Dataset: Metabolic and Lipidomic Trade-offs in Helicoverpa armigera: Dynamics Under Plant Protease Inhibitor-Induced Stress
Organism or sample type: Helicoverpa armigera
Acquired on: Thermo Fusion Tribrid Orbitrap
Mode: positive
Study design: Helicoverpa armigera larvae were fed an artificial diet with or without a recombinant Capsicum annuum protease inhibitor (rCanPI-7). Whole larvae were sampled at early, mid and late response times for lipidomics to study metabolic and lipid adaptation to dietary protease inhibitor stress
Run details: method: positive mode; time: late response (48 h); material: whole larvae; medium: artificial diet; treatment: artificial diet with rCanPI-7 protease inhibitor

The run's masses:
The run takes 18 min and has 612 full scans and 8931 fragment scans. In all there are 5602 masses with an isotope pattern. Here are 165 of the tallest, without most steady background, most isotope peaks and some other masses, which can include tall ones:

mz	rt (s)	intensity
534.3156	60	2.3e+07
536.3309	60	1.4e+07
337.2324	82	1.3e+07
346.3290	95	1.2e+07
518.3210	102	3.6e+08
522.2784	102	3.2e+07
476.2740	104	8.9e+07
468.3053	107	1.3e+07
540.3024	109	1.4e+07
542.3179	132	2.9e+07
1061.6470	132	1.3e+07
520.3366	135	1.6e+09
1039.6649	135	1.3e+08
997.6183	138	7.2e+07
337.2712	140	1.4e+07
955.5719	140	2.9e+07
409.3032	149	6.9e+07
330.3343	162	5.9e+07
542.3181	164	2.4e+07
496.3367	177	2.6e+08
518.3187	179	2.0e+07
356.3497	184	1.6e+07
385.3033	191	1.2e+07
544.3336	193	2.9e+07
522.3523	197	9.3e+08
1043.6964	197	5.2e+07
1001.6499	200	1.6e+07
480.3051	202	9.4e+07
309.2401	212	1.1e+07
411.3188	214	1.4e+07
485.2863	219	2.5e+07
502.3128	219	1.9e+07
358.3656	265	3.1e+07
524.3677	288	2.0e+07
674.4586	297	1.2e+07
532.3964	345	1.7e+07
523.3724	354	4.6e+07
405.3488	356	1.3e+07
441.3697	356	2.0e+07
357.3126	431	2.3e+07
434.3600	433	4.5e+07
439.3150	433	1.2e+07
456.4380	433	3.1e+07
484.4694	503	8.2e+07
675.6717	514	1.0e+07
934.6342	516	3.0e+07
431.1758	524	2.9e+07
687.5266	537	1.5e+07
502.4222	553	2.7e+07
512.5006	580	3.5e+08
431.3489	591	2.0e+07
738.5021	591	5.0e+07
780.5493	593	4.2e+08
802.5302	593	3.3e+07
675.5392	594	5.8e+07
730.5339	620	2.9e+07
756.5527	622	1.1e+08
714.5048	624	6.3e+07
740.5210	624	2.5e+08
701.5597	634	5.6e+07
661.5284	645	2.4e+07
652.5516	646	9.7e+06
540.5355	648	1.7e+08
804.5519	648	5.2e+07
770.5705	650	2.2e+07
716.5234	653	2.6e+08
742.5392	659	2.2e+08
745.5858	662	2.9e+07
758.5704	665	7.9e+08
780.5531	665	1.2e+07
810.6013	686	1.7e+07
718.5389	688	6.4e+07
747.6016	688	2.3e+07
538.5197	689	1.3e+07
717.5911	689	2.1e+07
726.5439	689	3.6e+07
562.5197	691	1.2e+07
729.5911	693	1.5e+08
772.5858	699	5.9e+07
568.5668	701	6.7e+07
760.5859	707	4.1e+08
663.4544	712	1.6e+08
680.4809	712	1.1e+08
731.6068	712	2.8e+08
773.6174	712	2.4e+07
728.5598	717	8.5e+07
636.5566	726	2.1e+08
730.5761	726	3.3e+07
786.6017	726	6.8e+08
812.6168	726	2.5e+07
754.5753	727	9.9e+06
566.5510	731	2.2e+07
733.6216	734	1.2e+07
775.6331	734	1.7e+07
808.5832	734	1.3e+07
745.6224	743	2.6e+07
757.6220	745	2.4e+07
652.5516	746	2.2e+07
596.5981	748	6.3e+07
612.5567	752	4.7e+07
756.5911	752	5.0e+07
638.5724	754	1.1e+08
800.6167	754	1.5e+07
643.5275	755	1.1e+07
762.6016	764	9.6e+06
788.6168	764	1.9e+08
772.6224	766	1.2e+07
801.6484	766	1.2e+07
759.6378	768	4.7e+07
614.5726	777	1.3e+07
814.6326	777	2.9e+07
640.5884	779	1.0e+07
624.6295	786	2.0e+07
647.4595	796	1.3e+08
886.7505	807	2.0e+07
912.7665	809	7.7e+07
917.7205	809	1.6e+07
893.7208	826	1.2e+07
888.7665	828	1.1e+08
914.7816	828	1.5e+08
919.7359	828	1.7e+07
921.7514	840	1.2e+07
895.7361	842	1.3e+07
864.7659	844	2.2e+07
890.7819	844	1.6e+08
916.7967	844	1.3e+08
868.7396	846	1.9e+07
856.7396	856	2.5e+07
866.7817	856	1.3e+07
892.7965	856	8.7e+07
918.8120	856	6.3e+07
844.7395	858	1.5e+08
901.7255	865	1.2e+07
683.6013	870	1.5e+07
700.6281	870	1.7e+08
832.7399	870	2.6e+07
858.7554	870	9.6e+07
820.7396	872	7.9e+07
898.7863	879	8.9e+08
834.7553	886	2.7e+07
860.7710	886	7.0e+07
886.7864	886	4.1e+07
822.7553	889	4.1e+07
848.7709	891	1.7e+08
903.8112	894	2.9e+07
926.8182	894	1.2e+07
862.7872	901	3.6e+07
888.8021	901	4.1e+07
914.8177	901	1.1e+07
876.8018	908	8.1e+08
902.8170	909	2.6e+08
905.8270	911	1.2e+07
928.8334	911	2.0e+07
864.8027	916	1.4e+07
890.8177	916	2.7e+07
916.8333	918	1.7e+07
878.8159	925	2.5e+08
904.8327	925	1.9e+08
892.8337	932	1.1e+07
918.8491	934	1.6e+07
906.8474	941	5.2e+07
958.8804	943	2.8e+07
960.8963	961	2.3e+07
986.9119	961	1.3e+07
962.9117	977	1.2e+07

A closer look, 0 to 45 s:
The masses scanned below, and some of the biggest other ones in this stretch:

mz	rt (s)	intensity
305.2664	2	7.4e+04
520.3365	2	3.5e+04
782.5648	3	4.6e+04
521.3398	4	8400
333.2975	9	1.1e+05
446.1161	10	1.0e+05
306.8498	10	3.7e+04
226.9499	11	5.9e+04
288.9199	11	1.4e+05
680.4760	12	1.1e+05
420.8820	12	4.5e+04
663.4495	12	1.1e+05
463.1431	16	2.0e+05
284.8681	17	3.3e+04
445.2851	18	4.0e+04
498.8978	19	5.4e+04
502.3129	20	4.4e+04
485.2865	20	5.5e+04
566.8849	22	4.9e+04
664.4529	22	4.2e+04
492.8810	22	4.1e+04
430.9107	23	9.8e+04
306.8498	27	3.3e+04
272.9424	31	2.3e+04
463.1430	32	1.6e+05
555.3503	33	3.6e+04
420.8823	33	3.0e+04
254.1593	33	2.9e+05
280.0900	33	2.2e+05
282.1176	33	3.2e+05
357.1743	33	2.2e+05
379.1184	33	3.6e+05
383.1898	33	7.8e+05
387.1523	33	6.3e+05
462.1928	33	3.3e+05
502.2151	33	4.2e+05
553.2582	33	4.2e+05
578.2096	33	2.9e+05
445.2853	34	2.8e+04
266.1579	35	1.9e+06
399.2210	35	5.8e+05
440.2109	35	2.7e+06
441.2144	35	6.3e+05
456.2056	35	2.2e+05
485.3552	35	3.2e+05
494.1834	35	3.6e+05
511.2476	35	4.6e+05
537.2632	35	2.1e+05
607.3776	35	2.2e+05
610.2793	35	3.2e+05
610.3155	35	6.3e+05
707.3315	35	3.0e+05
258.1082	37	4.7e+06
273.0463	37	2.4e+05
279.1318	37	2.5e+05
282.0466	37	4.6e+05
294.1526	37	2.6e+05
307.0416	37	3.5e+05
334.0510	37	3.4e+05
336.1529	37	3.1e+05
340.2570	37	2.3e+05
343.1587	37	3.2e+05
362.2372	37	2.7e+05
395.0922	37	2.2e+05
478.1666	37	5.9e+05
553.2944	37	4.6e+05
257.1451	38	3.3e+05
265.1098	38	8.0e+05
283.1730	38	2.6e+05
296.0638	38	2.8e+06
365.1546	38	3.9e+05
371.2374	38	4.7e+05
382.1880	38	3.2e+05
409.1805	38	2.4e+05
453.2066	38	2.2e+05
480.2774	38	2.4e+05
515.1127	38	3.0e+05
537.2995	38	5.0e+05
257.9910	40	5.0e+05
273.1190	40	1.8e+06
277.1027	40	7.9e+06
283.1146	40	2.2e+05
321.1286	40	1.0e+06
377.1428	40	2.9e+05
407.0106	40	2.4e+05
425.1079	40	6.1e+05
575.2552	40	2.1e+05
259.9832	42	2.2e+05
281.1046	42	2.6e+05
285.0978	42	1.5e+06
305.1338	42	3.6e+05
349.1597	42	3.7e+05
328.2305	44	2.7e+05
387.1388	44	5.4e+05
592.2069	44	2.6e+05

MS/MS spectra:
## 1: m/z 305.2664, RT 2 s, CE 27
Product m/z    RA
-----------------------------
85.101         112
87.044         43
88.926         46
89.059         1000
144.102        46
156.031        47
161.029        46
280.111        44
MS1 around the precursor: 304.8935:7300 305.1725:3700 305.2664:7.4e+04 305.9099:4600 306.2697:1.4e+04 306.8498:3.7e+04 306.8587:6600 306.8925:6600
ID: C17H37O4+; most likely C17H36O4 as [M+H]+. No structure assigned. Class: Organooxygen compounds.
Peak formulas, by exact mass: 85.101 C6H13+; 87.044 C4H7O2+
Possible structures for C17H36O4 [M+H]+ (probability): CCCCCCCCCCOCCOCCOCC(C)O (in silico), p=17%; CCCCCCCCCCOCCOCCOCCCO (in silico), p=3%; something else, p=80%

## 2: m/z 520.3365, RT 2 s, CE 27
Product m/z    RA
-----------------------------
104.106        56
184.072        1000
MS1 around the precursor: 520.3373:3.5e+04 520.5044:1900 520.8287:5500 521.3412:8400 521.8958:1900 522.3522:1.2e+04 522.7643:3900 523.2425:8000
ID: Probably LPC 18:2, C26H50NO7P, as [M+H]+.
Peak formulas, by exact mass: 104.106 C5H14NO+; 184.072 C5H15NO4P+

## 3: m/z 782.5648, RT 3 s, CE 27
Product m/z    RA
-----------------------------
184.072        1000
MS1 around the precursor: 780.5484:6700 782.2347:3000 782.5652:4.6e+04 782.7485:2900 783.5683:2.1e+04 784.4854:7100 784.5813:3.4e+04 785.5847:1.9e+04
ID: Probably PC 36:4, C44H80NO8P, as [M+H]+.
Peak formulas, by exact mass: 184.072 C5H15NO4P+

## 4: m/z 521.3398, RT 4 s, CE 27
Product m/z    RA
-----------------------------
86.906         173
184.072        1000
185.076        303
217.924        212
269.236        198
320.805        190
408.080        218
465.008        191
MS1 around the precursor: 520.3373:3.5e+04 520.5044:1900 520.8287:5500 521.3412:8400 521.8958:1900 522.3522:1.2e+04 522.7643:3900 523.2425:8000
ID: Tentative composition C26H51NO7P+. What was isolated is the M+1 isotope of that ion.

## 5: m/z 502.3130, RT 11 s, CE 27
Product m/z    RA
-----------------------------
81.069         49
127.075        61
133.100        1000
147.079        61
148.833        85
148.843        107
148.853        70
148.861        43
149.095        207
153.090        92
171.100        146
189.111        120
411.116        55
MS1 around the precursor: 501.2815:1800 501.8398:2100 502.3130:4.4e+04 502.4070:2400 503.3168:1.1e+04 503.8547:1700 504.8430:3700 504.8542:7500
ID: Level 3: C29H40O6 | [M+NH4]+ | CCCc1ccc(C2OC(C(O)CO)C3OC(c4ccc(CCC)cc4)OC(CCC)C3O2)cc1 or isomer. Compound class: Benzene and substituted derivatives.
Peak formulas, by exact mass: 133.100 C10H13+; 147.079 C10H11O+; 149.095 C10H13O+; 153.090 C9H13O2+; 171.100 C9H15O3+; 189.111 C9H17O4+

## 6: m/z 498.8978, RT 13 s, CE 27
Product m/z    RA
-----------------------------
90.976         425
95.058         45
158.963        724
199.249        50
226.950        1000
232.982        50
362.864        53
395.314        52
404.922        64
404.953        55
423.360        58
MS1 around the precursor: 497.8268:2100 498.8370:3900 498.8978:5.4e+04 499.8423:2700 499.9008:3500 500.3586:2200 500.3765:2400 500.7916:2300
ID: Likely salt cluster ion.

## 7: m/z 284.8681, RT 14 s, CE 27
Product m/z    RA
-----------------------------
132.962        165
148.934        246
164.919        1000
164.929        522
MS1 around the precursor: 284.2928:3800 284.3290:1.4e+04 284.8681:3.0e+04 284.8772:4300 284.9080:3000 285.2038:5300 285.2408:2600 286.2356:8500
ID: Likely inorganic or metal-containing ion. A better scan would help confirm this. The spectrum may be mixed.

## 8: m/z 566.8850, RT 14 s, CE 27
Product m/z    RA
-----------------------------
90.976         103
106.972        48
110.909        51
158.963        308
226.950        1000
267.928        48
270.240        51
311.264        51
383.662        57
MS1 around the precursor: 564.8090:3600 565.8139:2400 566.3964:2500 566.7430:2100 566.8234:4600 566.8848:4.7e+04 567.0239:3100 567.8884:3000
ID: Likely salt cluster ion.

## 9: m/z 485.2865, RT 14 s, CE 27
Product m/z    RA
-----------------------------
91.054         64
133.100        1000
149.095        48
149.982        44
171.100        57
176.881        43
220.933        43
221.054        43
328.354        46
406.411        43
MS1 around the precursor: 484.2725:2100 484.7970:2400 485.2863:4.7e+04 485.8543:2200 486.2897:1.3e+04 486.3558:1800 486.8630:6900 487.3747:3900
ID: Likely CCCc1ccc(C2OC(C(O)CO)C3OC(c4ccc(CCC)cc4)OC(CCC)C3O2)cc1 or a close isomer (C29H40O6, [M+H]+). Class: Benzene and substituted derivatives.
Peak formulas, by exact mass: 91.054 C7H7+; 133.100 C10H13+; 149.095 C10H13O+; 171.100 C9H15O3+
Possible structures for C29H40O6 [M+H]+ (probability): CCCc1ccc(C2OC(C(O)CO)C3OC(c4ccc(CCC)cc4)OC(CCC)C3O2)cc1, p=41%; something else, p=59%

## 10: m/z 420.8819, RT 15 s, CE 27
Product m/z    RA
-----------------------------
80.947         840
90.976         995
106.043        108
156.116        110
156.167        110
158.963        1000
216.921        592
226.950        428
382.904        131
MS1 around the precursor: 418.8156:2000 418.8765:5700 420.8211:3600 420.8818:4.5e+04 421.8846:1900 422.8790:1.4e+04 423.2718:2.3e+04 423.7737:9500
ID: Likely inorganic or metal-containing ion.

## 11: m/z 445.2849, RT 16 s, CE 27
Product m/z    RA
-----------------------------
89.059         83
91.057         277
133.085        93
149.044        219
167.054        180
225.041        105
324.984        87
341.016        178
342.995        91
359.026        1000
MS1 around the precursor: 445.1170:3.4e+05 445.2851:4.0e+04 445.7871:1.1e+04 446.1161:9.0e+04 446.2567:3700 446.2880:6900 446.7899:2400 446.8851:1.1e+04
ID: Likely siloxane background ion. The spectrum may be mixed.

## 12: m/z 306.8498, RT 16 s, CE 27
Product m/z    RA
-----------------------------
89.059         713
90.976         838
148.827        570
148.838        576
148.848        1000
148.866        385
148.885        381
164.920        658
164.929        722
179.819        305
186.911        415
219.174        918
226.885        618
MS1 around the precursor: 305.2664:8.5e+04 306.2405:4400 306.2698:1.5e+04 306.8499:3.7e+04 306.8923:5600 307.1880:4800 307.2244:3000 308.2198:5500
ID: Likely inorganic or metal-containing ion. The spectrum may be mixed.

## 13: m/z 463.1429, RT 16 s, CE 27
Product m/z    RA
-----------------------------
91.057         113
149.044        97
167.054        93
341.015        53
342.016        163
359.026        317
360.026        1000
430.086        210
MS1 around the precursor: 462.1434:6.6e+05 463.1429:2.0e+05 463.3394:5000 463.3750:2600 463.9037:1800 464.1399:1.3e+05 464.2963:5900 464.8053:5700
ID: Likely siloxane background ion. A better scan would help confirm this.

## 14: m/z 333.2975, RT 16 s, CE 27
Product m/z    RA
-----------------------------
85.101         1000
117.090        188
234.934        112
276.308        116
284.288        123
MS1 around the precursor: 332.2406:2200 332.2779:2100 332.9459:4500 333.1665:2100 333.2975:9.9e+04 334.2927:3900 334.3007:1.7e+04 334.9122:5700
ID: C19H41O4+; most likely C19H40O4 as [M+H]+. No structure assigned. A better scan would help confirm this.
Peak formulas, by exact mass: 85.101 C6H13+; 117.090 C6H13O2+

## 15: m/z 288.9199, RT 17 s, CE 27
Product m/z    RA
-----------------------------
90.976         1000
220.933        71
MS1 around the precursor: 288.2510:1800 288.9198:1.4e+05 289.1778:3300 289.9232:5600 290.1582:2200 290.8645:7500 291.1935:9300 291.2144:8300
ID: Likely inorganic or metal-containing ion.

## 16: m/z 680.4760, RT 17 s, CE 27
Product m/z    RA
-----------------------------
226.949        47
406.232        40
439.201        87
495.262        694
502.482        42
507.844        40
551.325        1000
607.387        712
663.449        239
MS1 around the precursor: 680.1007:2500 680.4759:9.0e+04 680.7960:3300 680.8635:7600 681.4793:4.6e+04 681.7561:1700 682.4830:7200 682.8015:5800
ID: Likely Tris(2,4-di-tert-butylphenyl)phosphate, CC(C)(C)c1ccc(OP(=O)(Oc2ccc(C(C)(C)C)cc2C(C)(C)C)Oc2ccc(C(C)(C)C)cc2C(C)(C)C)c(C(C)(C)C)c1 or a close isomer (C42H63O4P, [M+NH4]+).
Peak formulas, by exact mass: 439.201 C26H32O4P+; 495.262 C30H40O4P+; 551.325 C34H48O4P+; 607.387 C38H56O4P+ loss of C4H11N; 663.449 C42H64O4P+ loss of NH3
Possible structures for C42H63O4P [M+NH4]+ (probability): Tris(2,4-di-tert-butylphenyl)phosphate, CC(C)(C)c1ccc(OP(=O)(Oc2ccc(C(C)(C)C)cc2C(C)(C)C)Oc2ccc(C(C)(C)C)cc2C(C)(C)C)c(C(C)(C)C)c1, p=35%; tris(3,5-ditert-butylphenyl) phosphate, CC(C)(C)c1cc(OP(=O)(Oc2cc(C(C)(C)C)cc(C(C)(C)C)c2)Oc2cc(C(C)(C)C)cc(C(C)(C)C)c2)cc(C(C)(C)C)c1, p=4%; something else, p=61%

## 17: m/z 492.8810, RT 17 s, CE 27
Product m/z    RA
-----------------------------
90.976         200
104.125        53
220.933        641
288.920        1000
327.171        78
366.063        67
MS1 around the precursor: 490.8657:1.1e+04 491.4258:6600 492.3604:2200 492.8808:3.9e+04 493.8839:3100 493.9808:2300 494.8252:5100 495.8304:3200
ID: Likely inorganic or metal-containing ion.

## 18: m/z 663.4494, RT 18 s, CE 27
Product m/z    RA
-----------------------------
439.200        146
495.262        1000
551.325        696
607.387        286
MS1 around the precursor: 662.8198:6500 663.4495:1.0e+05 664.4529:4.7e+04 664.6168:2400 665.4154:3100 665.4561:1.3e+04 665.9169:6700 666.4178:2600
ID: Likely Tris(2,4-di-tert-butylphenyl)phosphate, CC(C)(C)c1ccc(OP(=O)(Oc2ccc(C(C)(C)C)cc2C(C)(C)C)Oc2ccc(C(C)(C)C)cc2C(C)(C)C)c(C(C)(C)C)c1 or a close isomer (C42H63O4P, [M+H]+). Class: Organic phosphoric acids and derivatives.
Peak formulas, by exact mass: 439.200 C26H32O4P+; 495.262 C30H40O4P+; 551.325 C34H48O4P+; 607.387 C38H56O4P+ loss of C4H8
Possible structures for C42H63O4P [M+H]+ (probability): Tris(2,4-di-tert-butylphenyl)phosphate, CC(C)(C)c1ccc(OP(=O)(Oc2ccc(C(C)(C)C)cc2C(C)(C)C)Oc2ccc(C(C)(C)C)cc2C(C)(C)C)c(C(C)(C)C)c1, p=40%; tris(3,5-ditert-butylphenyl) phosphate, CC(C)(C)c1cc(OP(=O)(Oc2cc(C(C)(C)C)cc(C(C)(C)C)c2)Oc2cc(C(C)(C)C)cc(C(C)(C)C)c2)cc(C(C)(C)C)c1, p=4%; something else, p=56%

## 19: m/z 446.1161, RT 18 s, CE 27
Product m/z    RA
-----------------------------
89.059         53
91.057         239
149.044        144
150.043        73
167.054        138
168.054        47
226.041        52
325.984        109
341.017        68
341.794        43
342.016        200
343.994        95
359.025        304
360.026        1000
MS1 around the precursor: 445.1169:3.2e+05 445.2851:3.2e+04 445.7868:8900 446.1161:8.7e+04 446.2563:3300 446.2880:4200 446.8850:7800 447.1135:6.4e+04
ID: Small ions: 89.059 C4H9O2+. Formula: undetermined. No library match. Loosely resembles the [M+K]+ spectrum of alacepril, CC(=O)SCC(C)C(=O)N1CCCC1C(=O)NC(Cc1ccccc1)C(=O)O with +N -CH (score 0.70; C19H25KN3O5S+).

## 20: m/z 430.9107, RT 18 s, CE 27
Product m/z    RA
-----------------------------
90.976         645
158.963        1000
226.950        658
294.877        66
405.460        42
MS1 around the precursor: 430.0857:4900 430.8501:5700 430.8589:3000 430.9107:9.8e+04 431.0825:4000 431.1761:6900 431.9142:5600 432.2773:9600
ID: Likely salt cluster ion.

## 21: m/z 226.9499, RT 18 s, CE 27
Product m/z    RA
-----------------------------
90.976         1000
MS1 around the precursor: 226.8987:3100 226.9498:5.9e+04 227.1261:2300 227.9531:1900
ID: Likely salt cluster ion.

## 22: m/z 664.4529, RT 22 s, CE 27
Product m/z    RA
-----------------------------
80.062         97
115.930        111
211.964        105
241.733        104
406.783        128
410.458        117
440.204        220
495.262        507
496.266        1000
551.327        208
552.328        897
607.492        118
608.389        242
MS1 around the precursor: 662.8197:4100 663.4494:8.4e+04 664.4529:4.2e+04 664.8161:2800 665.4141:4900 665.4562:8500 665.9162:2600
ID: [M+H]+ of C42H63O4P, probably Tris(2,4-di-tert-butylphenyl)phosphate, CC(C)(C)c1ccc(OP(=O)(Oc2ccc(C(C)(C)C)cc2C(C)(C)C)Oc2ccc(C(C)(C)C)cc2C(C)(C)C)c(C(C)(C)C)c1. What was isolated is the M+1 isotope of that ion.

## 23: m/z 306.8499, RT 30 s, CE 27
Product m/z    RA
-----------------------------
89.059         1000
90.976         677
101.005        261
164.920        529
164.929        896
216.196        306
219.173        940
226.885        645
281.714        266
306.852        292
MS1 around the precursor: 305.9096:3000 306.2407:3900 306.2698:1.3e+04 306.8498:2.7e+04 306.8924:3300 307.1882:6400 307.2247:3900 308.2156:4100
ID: Likely inorganic or metal-containing ion. A better scan would help confirm this. The spectrum may be mixed.

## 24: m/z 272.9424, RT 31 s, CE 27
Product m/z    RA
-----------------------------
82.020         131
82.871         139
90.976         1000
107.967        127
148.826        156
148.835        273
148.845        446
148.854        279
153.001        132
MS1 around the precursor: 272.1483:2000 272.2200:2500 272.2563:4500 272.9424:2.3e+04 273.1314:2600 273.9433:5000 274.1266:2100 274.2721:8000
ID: Likely inorganic or metal-containing ion.

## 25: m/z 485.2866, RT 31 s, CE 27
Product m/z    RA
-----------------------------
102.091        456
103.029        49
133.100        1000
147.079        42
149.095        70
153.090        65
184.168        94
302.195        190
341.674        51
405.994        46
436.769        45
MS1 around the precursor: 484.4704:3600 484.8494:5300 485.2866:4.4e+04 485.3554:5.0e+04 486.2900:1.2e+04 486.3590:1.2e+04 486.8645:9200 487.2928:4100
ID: [M+H]+ of C29H40O6, probably CCCc1ccc(C2OC(C(O)CO)C3OC(c4ccc(CCC)cc4)OC(CCC)C3O2)cc1. The spectrum may be mixed.
Peak formulas, by exact mass: 133.100 C10H13+; 147.079 C10H11O+; 149.095 C10H13O+; 153.090 C9H13O2+

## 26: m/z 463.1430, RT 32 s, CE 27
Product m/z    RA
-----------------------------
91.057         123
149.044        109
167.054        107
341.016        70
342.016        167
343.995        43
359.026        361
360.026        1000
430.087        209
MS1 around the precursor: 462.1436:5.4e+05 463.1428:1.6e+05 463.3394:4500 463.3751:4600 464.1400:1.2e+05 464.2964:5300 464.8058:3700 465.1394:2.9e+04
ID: Likely siloxane background ion. A better scan would help confirm this.

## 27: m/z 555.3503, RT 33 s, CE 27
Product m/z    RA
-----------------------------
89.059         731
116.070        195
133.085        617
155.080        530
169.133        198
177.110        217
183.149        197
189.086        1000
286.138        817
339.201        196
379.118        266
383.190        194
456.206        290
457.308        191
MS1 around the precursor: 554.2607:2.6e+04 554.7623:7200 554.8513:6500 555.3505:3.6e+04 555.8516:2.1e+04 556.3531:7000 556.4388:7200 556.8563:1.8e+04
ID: Tentative composition C26H47N6O7+. This spectrum alone may not be enough to confirm it. The spectrum may be mixed.
Peak formulas, by exact mass: 116.070 C5H10NO2+; 155.080 C7H11N2O2+; 169.133 C9H17N2O+; 183.149 C10H19N2O+; 286.138 C12H20N3O5+; 339.201 C16H27N4O4+; 383.190 C17H27N4O6+; 457.308 C21H41N6O5+ loss of C5H6O2

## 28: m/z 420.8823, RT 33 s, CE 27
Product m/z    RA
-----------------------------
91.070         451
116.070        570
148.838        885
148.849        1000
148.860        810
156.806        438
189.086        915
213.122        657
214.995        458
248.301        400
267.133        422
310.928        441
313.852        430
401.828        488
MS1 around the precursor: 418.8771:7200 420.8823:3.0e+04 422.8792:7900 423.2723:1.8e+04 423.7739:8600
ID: Likely inorganic or metal-containing ion. A better scan would help confirm this.

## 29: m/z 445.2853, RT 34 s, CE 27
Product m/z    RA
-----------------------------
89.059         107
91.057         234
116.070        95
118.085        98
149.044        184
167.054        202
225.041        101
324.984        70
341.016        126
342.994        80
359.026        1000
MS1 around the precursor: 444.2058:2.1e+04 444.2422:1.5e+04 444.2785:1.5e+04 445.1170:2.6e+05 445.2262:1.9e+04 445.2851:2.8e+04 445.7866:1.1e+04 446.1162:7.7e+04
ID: Likely siloxane background ion. The spectrum may be mixed.

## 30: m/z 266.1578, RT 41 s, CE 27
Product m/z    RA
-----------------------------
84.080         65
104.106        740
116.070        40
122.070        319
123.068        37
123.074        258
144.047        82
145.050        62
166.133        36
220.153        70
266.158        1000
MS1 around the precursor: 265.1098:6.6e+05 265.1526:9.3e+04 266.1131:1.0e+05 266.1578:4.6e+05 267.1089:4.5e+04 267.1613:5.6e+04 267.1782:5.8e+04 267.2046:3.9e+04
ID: Tentatively C[N+](C)(C)CCOC1OC(CO)C(O)C(O)C1O or a related isomer (C11H24NO6, [M]+).
Peak formulas, by exact mass: 84.080 C5H10N+; 104.106 C5H14NO+; 116.070 C5H10NO2+; 145.050 C6H9O4+; 220.153 C10H22NO4+ loss of CH2O2; 266.158 C11H24NO6+ precursor

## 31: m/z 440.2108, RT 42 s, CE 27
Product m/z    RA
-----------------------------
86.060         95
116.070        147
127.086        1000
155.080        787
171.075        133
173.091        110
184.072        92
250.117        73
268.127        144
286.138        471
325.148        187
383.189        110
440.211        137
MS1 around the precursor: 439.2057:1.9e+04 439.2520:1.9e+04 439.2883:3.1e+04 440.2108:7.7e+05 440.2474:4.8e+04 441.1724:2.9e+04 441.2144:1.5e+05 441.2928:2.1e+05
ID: Likely NCC(=O)N1CCCC1C(=O)N1CC(O)CC1C(=O)NCC(=O)N1CCCC1C(=O)O or a close isomer (C19H29N5O7, [M+H]+).
Peak formulas, by exact mass: 86.060 C4H8NO+; 116.070 C5H10NO2+; 127.086 C6H11N2O+; 155.080 C7H11N2O2+; 171.075 C7H11N2O3+; 173.091 C7H13N2O3+; 250.117 C12H16N3O3+; 268.127 C12H18N3O4+; 286.138 C12H20N3O5+; 325.148 C14H21N4O5+; 383.189 C17H27N4O6+ loss of C2H3NO; 440.211 C19H30N5O7+ precursor

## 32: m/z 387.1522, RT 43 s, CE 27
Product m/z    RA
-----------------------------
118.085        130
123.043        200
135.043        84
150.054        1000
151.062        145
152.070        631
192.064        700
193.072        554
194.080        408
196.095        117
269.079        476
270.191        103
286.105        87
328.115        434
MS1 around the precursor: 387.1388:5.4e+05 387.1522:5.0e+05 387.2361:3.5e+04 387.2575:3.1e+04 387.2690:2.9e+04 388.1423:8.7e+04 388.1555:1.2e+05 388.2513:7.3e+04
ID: Tentatively N-Acetyldopamine dimer-3, CC(=O)NCCc1ccc2c(c1)OC(NC(C)=O)C(c1ccc(O)c(O)c1)O2 or a related isomer (C20H22N2O6, [M+H]+). Class: Benzodioxanes. A better scan would help confirm this. The spectrum may be mixed.
Peak formulas, by exact mass: 118.085 C5H12NO2+; 123.043 C7H7O2+; 135.043 C8H7O2+; 150.054 C8H8NO2+; 152.070 C8H10NO2+; 192.064 C10H10NO3+; 194.080 C10H12NO3+; 196.095 C10H14NO3+; 269.079 C16H13O4+; 286.105 C16H16NO4+; 328.115 C18H18NO5+ loss of C2H5NO
Possible structures for C20H22N2O6 [M+H]+ (probability): N-Acetyldopamine dimer-3, CC(=O)NCCc1ccc2c(c1)OC(NC(C)=O)C(c1ccc(O)c(O)c1)O2, p=31%; N-Acetyldopamine dimer-1, CC(=O)NCCc1ccc2c(c1)OC(c1ccc(O)c(O)c1)C(NC(C)=O)O2, p=29%; something else, p=40%

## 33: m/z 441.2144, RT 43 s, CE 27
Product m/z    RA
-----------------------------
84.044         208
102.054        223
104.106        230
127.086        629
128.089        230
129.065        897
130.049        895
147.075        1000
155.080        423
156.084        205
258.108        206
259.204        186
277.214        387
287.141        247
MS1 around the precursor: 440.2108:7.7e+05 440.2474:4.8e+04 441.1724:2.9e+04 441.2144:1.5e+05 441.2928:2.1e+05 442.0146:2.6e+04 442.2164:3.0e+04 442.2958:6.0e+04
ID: Tentatively NCC(=O)N1CCCC1C(=O)N1CC(O)CC1C(=O)NCC(=O)N1CCCC1C(=O)O or a related isomer (C19H29N5O7, [M+H]+). What was isolated is the M+1 isotope of that ion. The spectrum may be mixed.

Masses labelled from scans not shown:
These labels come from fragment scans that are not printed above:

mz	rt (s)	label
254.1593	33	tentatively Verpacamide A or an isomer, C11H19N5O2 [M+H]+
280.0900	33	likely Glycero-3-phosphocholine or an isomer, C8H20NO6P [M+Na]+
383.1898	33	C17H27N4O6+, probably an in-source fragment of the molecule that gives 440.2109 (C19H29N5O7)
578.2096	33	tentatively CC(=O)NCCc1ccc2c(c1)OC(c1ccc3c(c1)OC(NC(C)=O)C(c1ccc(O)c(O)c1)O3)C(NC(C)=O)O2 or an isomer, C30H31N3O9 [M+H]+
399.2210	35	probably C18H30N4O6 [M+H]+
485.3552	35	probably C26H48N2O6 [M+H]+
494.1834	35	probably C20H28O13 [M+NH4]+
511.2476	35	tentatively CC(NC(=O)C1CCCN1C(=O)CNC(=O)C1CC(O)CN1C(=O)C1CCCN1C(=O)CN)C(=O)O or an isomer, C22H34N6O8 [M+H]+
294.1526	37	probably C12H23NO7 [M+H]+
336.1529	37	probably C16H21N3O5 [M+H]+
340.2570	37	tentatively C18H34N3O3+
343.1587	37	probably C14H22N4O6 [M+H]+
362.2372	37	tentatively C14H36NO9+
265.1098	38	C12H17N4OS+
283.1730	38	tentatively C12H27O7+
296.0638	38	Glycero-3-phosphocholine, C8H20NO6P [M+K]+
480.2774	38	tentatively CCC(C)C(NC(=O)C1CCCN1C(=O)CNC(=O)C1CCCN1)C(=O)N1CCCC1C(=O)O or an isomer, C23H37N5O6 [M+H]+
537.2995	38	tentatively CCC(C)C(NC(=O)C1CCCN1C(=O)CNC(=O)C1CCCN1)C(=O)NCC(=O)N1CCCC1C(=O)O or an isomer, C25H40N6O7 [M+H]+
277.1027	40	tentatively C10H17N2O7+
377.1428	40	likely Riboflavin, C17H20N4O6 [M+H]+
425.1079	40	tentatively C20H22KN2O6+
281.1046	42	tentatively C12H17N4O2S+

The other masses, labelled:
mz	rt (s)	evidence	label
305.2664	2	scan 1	probably C17H36O4 [M+H]+
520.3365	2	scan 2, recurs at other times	likely LPC 18:2, C26H50NO7P [M+H]+ (perhaps background, or a peak's tail)
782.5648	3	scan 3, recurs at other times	likely PC 36:4, C44H80NO8P [M+H]+ (perhaps background, or a peak's tail)
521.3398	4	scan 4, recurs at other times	perhaps an isotope peak of C26H51NO7P+ (perhaps background, or a peak's tail)
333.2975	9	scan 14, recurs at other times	probably C19H40O4 [M+H]+ (perhaps background, or a peak's tail)
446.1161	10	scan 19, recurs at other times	unknown (perhaps background, or a peak's tail)
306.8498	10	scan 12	probably an inorganic or metal-containing ion
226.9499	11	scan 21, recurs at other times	probably a salt cluster ion (perhaps background, or a peak's tail)
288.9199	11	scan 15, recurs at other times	probably an inorganic or metal-containing ion (perhaps background, or a peak's tail)
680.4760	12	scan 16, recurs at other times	likely Tris(2,4-di-tert-butylphenyl)phosphate or an isomer, C42H63O4P [M+NH4]+, usually a lab contaminant (perhaps background, or a peak's tail)
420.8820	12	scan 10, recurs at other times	probably an inorganic or metal-containing ion (perhaps background, or a peak's tail)
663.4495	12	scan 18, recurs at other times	likely Tris(2,4-di-tert-butylphenyl)phosphate or an isomer, C42H63O4P [M+H]+, usually a lab contaminant (perhaps background, or a peak's tail)
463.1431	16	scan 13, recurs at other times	probably a siloxane background ion (perhaps background, or a peak's tail)
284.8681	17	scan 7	probably an inorganic or metal-containing ion
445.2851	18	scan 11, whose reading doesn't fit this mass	unknown
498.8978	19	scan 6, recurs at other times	probably a salt cluster ion (perhaps background, or a peak's tail)
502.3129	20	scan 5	tentatively CCCc1ccc(C2OC(C(O)CO)C3OC(c4ccc(CCC)cc4)OC(CCC)C3O2)cc1 or an isomer, C29H40O6 [M+NH4]+
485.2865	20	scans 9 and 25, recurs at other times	likely CCCc1ccc(C2OC(C(O)CO)C3OC(c4ccc(CCC)cc4)OC(CCC)C3O2)cc1 or an isomer, C29H40O6 [M+H]+ (perhaps background, or a peak's tail)
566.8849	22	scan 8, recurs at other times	probably a salt cluster ion (perhaps background, or a peak's tail)
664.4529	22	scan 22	perhaps an isotope peak of C42H64O4P+
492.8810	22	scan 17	probably an inorganic or metal-containing ion
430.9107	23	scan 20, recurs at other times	probably a salt cluster ion (perhaps background, or a peak's tail)
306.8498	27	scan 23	probably an inorganic or metal-containing ion
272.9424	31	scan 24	probably an inorganic or metal-containing ion
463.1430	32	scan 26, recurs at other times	probably a siloxane background ion (perhaps background, or a peak's tail)
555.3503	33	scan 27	tentatively C26H47N6O7+ (the spectrum may be mixed)
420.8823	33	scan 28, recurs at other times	probably an inorganic or metal-containing ion (perhaps background, or a peak's tail)
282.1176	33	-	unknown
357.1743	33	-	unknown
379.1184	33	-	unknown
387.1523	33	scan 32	tentatively N-Acetyldopamine dimer-3 or an isomer, C20H22N2O6 [M+H]+ (the spectrum may be mixed)
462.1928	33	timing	probably [M+Na]+ of the molecule that gives 440.2109 (C19H29N5O7)
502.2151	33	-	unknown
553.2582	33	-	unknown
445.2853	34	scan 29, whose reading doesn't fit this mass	unknown
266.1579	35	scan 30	tentatively C[N+](C)(C)CCOC1OC(CO)C(O)C(O)C1O or an isomer, C11H24NO6 [M]+
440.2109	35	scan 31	likely NCC(=O)N1CCCC1C(=O)N1CC(O)CC1C(=O)NCC(=O)N1CCCC1C(=O)O or an isomer, C19H29N5O7 [M+H]+
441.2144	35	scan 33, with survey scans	probably an isotope peak of 440.2109
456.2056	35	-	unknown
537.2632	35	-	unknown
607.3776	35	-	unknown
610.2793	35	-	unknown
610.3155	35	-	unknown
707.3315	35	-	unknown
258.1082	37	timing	probably [M+H]+ of the molecule that gives 296.0638 (Glycero-3-phosphocholine)
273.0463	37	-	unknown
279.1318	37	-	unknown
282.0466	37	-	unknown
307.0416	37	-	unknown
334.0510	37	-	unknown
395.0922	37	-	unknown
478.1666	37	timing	probably [M+K]+ of the molecule that gives 440.2109 (C19H29N5O7)
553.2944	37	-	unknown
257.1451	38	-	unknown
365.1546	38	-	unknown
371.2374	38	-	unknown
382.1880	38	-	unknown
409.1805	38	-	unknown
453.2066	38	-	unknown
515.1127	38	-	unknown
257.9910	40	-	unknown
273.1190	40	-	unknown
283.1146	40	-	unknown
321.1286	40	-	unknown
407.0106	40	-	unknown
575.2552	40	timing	probably [M+K]+ of the molecule that gives 537.2995 (C25H40N6O7)
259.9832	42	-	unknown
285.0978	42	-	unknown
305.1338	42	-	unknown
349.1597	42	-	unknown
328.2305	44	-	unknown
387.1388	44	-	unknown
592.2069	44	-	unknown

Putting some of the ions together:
- At 35 s, 4 masses probably come from one molecule, likely NCC(=O)N1CCCC1C(=O)N1CC(O)CC1C(=O)NCC(=O)N1CCCC1C(=O)O or an isomer (C19H29N5O7): 440.2109 [M+H]+, 462.1928 [M+Na]+, 478.1666 [M+K]+ and 383.1898 fragment.
- At 38 s, 2 masses probably come from one molecule, Glycero-3-phosphocholine (C8H20NO6P): 296.0638 [M+K]+ and 258.1082 [M+H]+.
- At 38 s, 2 masses probably come from one molecule, tentatively CCC(C)C(NC(=O)C1CCCN1C(=O)CNC(=O)C1CCCN1)C(=O)NCC(=O)N1CCCC1C(=O)O or an isomer (C25H40N6O7): 537.2995 [M+H]+ and 575.2552 [M+K]+.